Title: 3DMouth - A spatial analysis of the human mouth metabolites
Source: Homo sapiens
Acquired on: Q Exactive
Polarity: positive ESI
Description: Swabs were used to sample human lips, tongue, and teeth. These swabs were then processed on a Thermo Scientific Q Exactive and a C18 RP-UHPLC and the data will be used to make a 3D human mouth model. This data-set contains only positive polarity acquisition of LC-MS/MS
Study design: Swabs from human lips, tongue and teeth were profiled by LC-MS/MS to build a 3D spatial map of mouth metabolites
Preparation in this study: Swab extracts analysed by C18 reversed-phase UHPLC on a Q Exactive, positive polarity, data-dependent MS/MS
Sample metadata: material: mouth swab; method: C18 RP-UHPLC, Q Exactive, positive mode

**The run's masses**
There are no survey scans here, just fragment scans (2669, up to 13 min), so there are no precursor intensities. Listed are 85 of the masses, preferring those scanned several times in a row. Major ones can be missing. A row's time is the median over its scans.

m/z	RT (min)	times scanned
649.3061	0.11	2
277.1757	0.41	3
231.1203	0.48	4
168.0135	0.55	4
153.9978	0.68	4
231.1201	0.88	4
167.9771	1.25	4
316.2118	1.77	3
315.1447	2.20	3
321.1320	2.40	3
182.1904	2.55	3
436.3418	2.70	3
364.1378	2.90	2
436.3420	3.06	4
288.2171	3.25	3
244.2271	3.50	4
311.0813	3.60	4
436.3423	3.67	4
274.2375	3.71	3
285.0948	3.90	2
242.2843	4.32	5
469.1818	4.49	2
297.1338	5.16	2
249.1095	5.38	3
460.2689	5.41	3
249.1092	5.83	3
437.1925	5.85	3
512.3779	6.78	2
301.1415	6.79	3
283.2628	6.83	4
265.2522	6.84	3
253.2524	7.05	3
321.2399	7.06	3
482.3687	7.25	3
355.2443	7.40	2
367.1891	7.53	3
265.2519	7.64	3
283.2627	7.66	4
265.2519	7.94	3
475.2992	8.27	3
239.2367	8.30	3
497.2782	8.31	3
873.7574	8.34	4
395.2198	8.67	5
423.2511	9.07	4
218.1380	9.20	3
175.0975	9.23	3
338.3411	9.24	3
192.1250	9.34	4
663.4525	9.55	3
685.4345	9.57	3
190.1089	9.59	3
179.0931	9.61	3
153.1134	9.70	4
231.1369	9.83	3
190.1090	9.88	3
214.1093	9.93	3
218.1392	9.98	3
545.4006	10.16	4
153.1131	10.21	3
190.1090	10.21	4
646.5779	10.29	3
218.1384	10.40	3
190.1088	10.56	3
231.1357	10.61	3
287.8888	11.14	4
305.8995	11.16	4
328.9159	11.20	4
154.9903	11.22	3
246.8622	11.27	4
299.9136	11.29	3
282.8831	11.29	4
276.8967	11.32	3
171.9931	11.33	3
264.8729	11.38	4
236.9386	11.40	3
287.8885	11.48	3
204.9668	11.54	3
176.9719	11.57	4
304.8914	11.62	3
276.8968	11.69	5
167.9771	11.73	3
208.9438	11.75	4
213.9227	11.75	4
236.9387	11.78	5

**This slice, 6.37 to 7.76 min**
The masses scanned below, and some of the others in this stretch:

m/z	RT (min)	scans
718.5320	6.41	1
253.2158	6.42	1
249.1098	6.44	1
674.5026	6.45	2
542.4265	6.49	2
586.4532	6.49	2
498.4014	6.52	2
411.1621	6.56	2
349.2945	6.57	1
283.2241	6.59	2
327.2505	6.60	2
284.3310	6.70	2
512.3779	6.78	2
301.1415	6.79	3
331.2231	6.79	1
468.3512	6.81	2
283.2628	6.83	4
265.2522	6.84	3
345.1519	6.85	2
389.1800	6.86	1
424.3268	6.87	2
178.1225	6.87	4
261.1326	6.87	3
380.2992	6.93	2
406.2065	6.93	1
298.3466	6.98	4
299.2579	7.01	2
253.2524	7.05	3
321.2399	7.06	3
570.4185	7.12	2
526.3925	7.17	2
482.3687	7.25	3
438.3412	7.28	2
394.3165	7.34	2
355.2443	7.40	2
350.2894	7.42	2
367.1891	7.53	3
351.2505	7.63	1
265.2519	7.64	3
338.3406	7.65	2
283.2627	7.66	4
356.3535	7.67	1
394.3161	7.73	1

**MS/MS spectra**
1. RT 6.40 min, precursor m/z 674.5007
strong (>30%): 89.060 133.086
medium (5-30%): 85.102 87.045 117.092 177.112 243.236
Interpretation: Tentatively CCCCCCCCCCCOCCOCCOCCOCCOCCOCCOCCOCCOCCOCCOCCO or a related isomer (C33H68O12, [M+NH4]+). Class: Organooxygen compounds.
Fragment ions:
177.112 C8H17O4+
133.086 C6H13O3+
117.092 C6H13O2+
89.060 C4H9O2+
87.045 C4H7O2+
85.102 C6H13+

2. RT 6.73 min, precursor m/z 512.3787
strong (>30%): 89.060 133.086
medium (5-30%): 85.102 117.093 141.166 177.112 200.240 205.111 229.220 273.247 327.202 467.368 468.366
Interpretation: By mass alone: 141.166 C10H21+, 117.093 C6H13O2+, 89.060 C4H9O2+, 85.102 C6H13+. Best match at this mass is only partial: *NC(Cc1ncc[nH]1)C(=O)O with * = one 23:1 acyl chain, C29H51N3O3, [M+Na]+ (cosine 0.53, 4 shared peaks).

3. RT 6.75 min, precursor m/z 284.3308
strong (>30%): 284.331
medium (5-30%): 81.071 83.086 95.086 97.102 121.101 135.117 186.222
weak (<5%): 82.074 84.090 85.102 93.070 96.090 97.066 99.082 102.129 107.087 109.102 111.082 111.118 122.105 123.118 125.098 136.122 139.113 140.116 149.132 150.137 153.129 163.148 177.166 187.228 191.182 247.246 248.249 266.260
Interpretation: Tentative composition C19H42N+. A better scan would help confirm this.

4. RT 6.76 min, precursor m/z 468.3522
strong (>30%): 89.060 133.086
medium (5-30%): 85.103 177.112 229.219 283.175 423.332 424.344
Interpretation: Neutral losses: CH3NO to 423.332. By mass alone: 89.060 C4H9O2+, 85.103 C6H13+. Tentative formulas, best first: C23H50NO8+, score 0.16.

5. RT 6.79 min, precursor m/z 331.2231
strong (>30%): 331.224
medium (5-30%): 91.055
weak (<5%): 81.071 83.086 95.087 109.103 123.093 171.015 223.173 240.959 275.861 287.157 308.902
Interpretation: Tentative composition C19H32NaO3+. This ion alone may not settle the call.

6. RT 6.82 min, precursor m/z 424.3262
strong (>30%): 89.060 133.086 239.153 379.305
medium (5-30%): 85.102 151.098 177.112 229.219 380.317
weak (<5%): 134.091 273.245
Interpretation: Tentative composition C21H46NO7+.
Possible structures for C21H42O7 [M+NH4]+ (probability):
CCCCCCCCCCOCCOCCOCCOCCOCCOC=O (in silico) 0.13
not listed 0.87
Fragment ions:
379.305 C20H43O6+ (CH3NO lost)
273.245 C16H33O3+
229.219 C14H29O2+
177.112 C8H17O4+
151.098 C6H15O4+
133.086 C6H13O3+
89.060 C4H9O2+
85.102 C6H13+

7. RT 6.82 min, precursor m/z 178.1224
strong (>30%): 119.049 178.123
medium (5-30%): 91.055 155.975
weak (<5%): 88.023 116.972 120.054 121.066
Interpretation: The ion is C11H16NO+. A better scan would help confirm this.
Fragment ions:
178.123 precursor
121.066 C8H9O+ (C3H7N lost)
119.049 C8H7O+ (C3H9N lost)
91.055 C7H7+ (C4H9NO lost)

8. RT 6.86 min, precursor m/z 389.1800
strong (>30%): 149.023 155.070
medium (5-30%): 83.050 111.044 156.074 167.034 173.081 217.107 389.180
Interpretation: Tentatively 1,4,7,14,17-pentaoxacyclotricosane-8,13,18,23-tetrone, O=C1CCCCC(=O)OCCOC(=O)CCCCC(=O)OCCOCCO1 (C18H28O9, [M+H]+).
Possible structures for C18H28O9 [M+H]+ (probability):
1,4,7,14,17-pentaoxacyclotricosane-8,13,18,23-tetrone, O=C1CCCCC(=O)OCCOC(=O)CCCCC(=O)OCCOCCO1 0.64
not listed 0.36
Fragment ions:
389.180 precursor
217.107 C10H17O5+
173.081 C8H13O4+
167.034 C8H7O4+
149.023 C8H5O3+
111.044 C6H7O2+
83.050 C5H7O+

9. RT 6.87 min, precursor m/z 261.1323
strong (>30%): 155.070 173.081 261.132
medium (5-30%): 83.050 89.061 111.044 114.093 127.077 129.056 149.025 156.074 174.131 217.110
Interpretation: Probably not a sample metabolite as such: magnesium adduct ion, MgC12H19N3O2+.

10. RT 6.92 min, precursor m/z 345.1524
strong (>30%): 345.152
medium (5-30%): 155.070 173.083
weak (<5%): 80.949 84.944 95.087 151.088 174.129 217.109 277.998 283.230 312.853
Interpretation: Tentative composition C14H26NaO8+. This ion alone may not settle the call.
Fragment ions:
345.152 precursor
217.109 C10H17O5+
173.083 C8H13O4+
95.087 C7H11+

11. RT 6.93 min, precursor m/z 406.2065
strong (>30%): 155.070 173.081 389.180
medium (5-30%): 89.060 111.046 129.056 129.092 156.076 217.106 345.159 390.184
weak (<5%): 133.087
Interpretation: Tentatively 1,4,7,14,17-pentaoxacyclotricosane-8,13,18,23-tetrone, O=C1CCCCC(=O)OCCOC(=O)CCCCC(=O)OCCOCCO1 or a related isomer (C18H28O9, [M+NH4]+).
Possible structures for C18H28O9 [M+NH4]+ (probability):
1,4,7,14,17-pentaoxacyclotricosane-8,13,18,23-tetrone, O=C1CCCCC(=O)OCCOC(=O)CCCCC(=O)OCCOCCO1 0.36
not listed 0.64
Fragment ions:
389.180 C18H29O9+ (NH3 lost)
345.159 C16H25O8+ (C2H7NO lost)
217.106 C10H17O5+
173.081 C8H13O4+
133.087 C6H13O3+
129.092 C7H13O2+
129.056 C6H9O3+
111.046 C6H7O2+
89.060 C4H9O2+

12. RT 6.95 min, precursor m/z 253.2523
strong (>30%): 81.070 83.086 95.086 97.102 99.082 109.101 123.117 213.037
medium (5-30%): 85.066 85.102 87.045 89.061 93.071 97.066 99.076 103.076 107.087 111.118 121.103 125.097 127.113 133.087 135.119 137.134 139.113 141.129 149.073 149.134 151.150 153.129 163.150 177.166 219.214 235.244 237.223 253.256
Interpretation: The ion is C17H33O+. A better scan would help confirm this.
Fragment ions:
253.256 precursor
237.223 C16H29O+ (CH4 lost)
235.244 C17H31+ (H2O lost)
153.129 C10H17O+
151.150 C11H19+
141.129 C9H17O+
139.113 C9H15O+
137.134 C10H17+
135.119 C10H15+
127.113 C8H15O+
125.097 C8H13O+
123.117 C9H15+
121.103 C9H13+
111.118 C8H15+
109.101 C8H13+
107.087 C8H11+
99.082 C6H11O+
97.102 C7H13+
97.066 C6H9O+
95.086 C7H11+
93.071 C7H9+
85.102 C6H13+
85.066 C5H9O+
83.086 C6H11+
81.070 C6H9+

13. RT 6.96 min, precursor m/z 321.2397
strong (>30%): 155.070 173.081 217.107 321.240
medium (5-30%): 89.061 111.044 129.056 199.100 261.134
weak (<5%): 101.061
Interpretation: Tentative composition C18H34NaO3+. A better scan would help confirm this.

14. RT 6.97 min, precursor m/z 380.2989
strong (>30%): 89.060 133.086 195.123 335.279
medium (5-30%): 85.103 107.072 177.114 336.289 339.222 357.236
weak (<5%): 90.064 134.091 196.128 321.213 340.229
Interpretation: Ion C19H42NO6+, likely [M+NH4]+ of C19H38O6; structure open. Class: Carboxylic acids and derivatives. A better scan would help confirm this.
Possible structures for C19H38O6 [M+NH4]+ (probability):
CCCCCCCCCCOCCOCCOCCOCCOC=O (in silico) 0.17
not listed 0.83
Fragment ions:
335.279 C18H39O5+ (CH3NO lost)
195.123 C8H19O5+
177.114 C8H17O4+
133.086 C6H13O3+
107.072 C4H11O3+
89.060 C4H9O2+
85.103 C6H13+

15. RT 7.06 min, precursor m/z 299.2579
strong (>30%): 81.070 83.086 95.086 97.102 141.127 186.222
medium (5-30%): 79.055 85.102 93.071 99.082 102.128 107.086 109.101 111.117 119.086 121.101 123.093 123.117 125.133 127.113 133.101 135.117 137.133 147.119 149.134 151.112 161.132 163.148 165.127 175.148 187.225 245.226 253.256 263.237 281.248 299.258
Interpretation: Ion C18H35O3+, likely [M+H]+ of C18H34O3; structure open.
Possible structures for C18H34O3 [M+H]+ (probability):
FA 18:1+1O, CCCCCCCCC1OC1CCCCCCCC(=O)O 0.10
not listed 0.90
Fragment ions:
299.258 precursor
281.248 C18H33O2+ (H2O lost)
263.237 C18H31O+ (2 H2O lost)
245.226 C18H29+ (3 H2O lost)
163.148 C12H19+
161.132 C12H17+
151.112 C10H15O+
149.134 C11H17+
147.119 C11H15+
141.127 C9H17O+
137.133 C10H17+
135.117 C10H15+
133.101 C10H13+
127.113 C8H15O+
125.133 C9H17+
123.117 C9H15+
121.101 C9H13+
119.086 C9H11+
111.117 C8H15+
109.101 C8H13+
107.086 C8H11+
99.082 C6H11O+
97.102 C7H13+
95.086 C7H11+
93.071 C7H9+
85.102 C6H13+
83.086 C6H11+
81.070 C6H9+
79.055 C6H7+

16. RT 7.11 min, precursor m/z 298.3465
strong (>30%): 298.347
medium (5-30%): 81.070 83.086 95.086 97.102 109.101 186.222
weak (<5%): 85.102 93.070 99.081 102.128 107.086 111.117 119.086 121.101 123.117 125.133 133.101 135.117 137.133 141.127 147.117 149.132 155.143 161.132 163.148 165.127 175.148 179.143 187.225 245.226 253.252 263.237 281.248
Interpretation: Tentative composition C20H44N+. A better scan would help confirm this.
Fragment ions:
298.347 precursor
186.222 C12H28N+
125.133 C9H17+
111.117 C8H15+
102.128 C6H16N+
97.102 C7H13+
85.102 C6H13+
83.086 C6H11+

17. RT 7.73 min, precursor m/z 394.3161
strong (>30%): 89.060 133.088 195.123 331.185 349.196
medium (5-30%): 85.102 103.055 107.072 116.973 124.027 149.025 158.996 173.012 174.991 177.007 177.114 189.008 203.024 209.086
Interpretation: Ion C20H44NO6+, likely [M+NH4]+ of C20H40O6; structure open. A better scan would help confirm this.
Fragment ions:
195.123 C8H19O5+
177.114 C8H17O4+
133.088 C6H13O3+
107.072 C4H11O3+
103.055 C8H7+
89.060 C4H9O2+
85.102 C6H13+

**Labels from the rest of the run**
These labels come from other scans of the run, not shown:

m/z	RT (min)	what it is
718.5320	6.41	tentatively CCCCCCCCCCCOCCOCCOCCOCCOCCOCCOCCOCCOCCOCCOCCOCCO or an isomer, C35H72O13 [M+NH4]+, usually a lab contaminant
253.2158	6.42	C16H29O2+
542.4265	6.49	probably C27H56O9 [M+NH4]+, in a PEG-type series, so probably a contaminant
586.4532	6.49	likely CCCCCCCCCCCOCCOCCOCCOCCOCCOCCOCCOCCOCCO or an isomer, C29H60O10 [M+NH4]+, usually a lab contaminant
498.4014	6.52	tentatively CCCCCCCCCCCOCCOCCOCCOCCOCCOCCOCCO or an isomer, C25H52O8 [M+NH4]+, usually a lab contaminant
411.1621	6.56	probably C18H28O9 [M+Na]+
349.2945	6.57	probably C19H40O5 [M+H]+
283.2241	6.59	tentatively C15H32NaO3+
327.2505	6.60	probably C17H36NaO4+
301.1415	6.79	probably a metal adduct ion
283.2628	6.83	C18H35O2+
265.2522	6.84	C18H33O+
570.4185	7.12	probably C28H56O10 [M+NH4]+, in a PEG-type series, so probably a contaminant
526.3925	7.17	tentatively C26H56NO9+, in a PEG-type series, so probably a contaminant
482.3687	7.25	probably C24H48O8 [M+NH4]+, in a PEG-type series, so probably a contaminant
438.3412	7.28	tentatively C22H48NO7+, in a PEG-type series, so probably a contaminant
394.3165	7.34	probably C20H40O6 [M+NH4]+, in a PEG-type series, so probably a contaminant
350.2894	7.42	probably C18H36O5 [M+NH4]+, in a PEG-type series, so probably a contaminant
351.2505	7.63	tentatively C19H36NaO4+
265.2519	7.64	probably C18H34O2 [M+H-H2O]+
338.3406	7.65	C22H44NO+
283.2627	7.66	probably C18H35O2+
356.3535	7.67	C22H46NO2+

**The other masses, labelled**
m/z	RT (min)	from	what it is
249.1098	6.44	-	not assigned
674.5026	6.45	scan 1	tentatively CCCCCCCCCCCOCCOCCOCCOCCOCCOCCOCCOCCOCCOCCOCCO or an isomer, C33H68O12 [M+NH4]+, usually a lab contaminant
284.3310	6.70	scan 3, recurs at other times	tentatively C19H42N+ (perhaps background, or a peak's tail)
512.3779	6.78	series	likely a PEG-type polymer or detergent, one of a series with steps of C2H4O
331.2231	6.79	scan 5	tentatively C19H32NaO3+
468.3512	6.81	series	likely a PEG-type polymer or detergent, one of a series with steps of C2H4O
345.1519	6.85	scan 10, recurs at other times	tentatively C14H26NaO8+ (perhaps background, or a peak's tail)
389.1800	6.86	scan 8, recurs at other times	tentatively 1,4,7,14,17-pentaoxacyclotricosane-8,13,18,23-tetrone, C18H28O9 [M+H]+, usually a lab contaminant (perhaps background, or a peak's tail)
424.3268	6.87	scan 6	tentatively C21H46NO7+, in a PEG-type series, so probably a contaminant
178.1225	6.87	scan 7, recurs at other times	probably C11H16NO+ (perhaps background, or a peak's tail)
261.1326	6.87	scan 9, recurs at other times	probably a magnesium adduct ion (perhaps background, or a peak's tail)
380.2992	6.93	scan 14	probably C19H38O6 [M+NH4]+, in a PEG-type series, so probably a contaminant
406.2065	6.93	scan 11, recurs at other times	tentatively 1,4,7,14,17-pentaoxacyclotricosane-8,13,18,23-tetrone or an isomer, C18H28O9 [M+NH4]+, usually a lab contaminant (perhaps background, or a peak's tail)
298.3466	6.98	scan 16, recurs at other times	tentatively C20H44N+ (perhaps background, or a peak's tail)
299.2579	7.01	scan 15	probably C18H34O3 [M+H]+
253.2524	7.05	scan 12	probably C17H33O+
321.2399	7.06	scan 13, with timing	probably [M+Na]+ of the molecule that gives 299.2579 (C18H34O3)
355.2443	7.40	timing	probably [M+Na]+ of the molecule that gives 350.2894 (C18H36O5), in a PEG-type series, so probably a contaminant
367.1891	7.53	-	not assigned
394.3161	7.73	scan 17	probably C20H40O6 [M+NH4]+, in a PEG-type series, so probably a contaminant

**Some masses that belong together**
- At 7.01 min, 2 masses probably come from one molecule, C18H34O3: 299.2579 [M+H]+ and 321.2399 [M+Na]+.
- At 7.42 min, 2 masses probably come from one molecule, C18H36O5, in a PEG-type series, so probably a contaminant: 350.2894 [M+NH4]+ and 355.2443 [M+Na]+.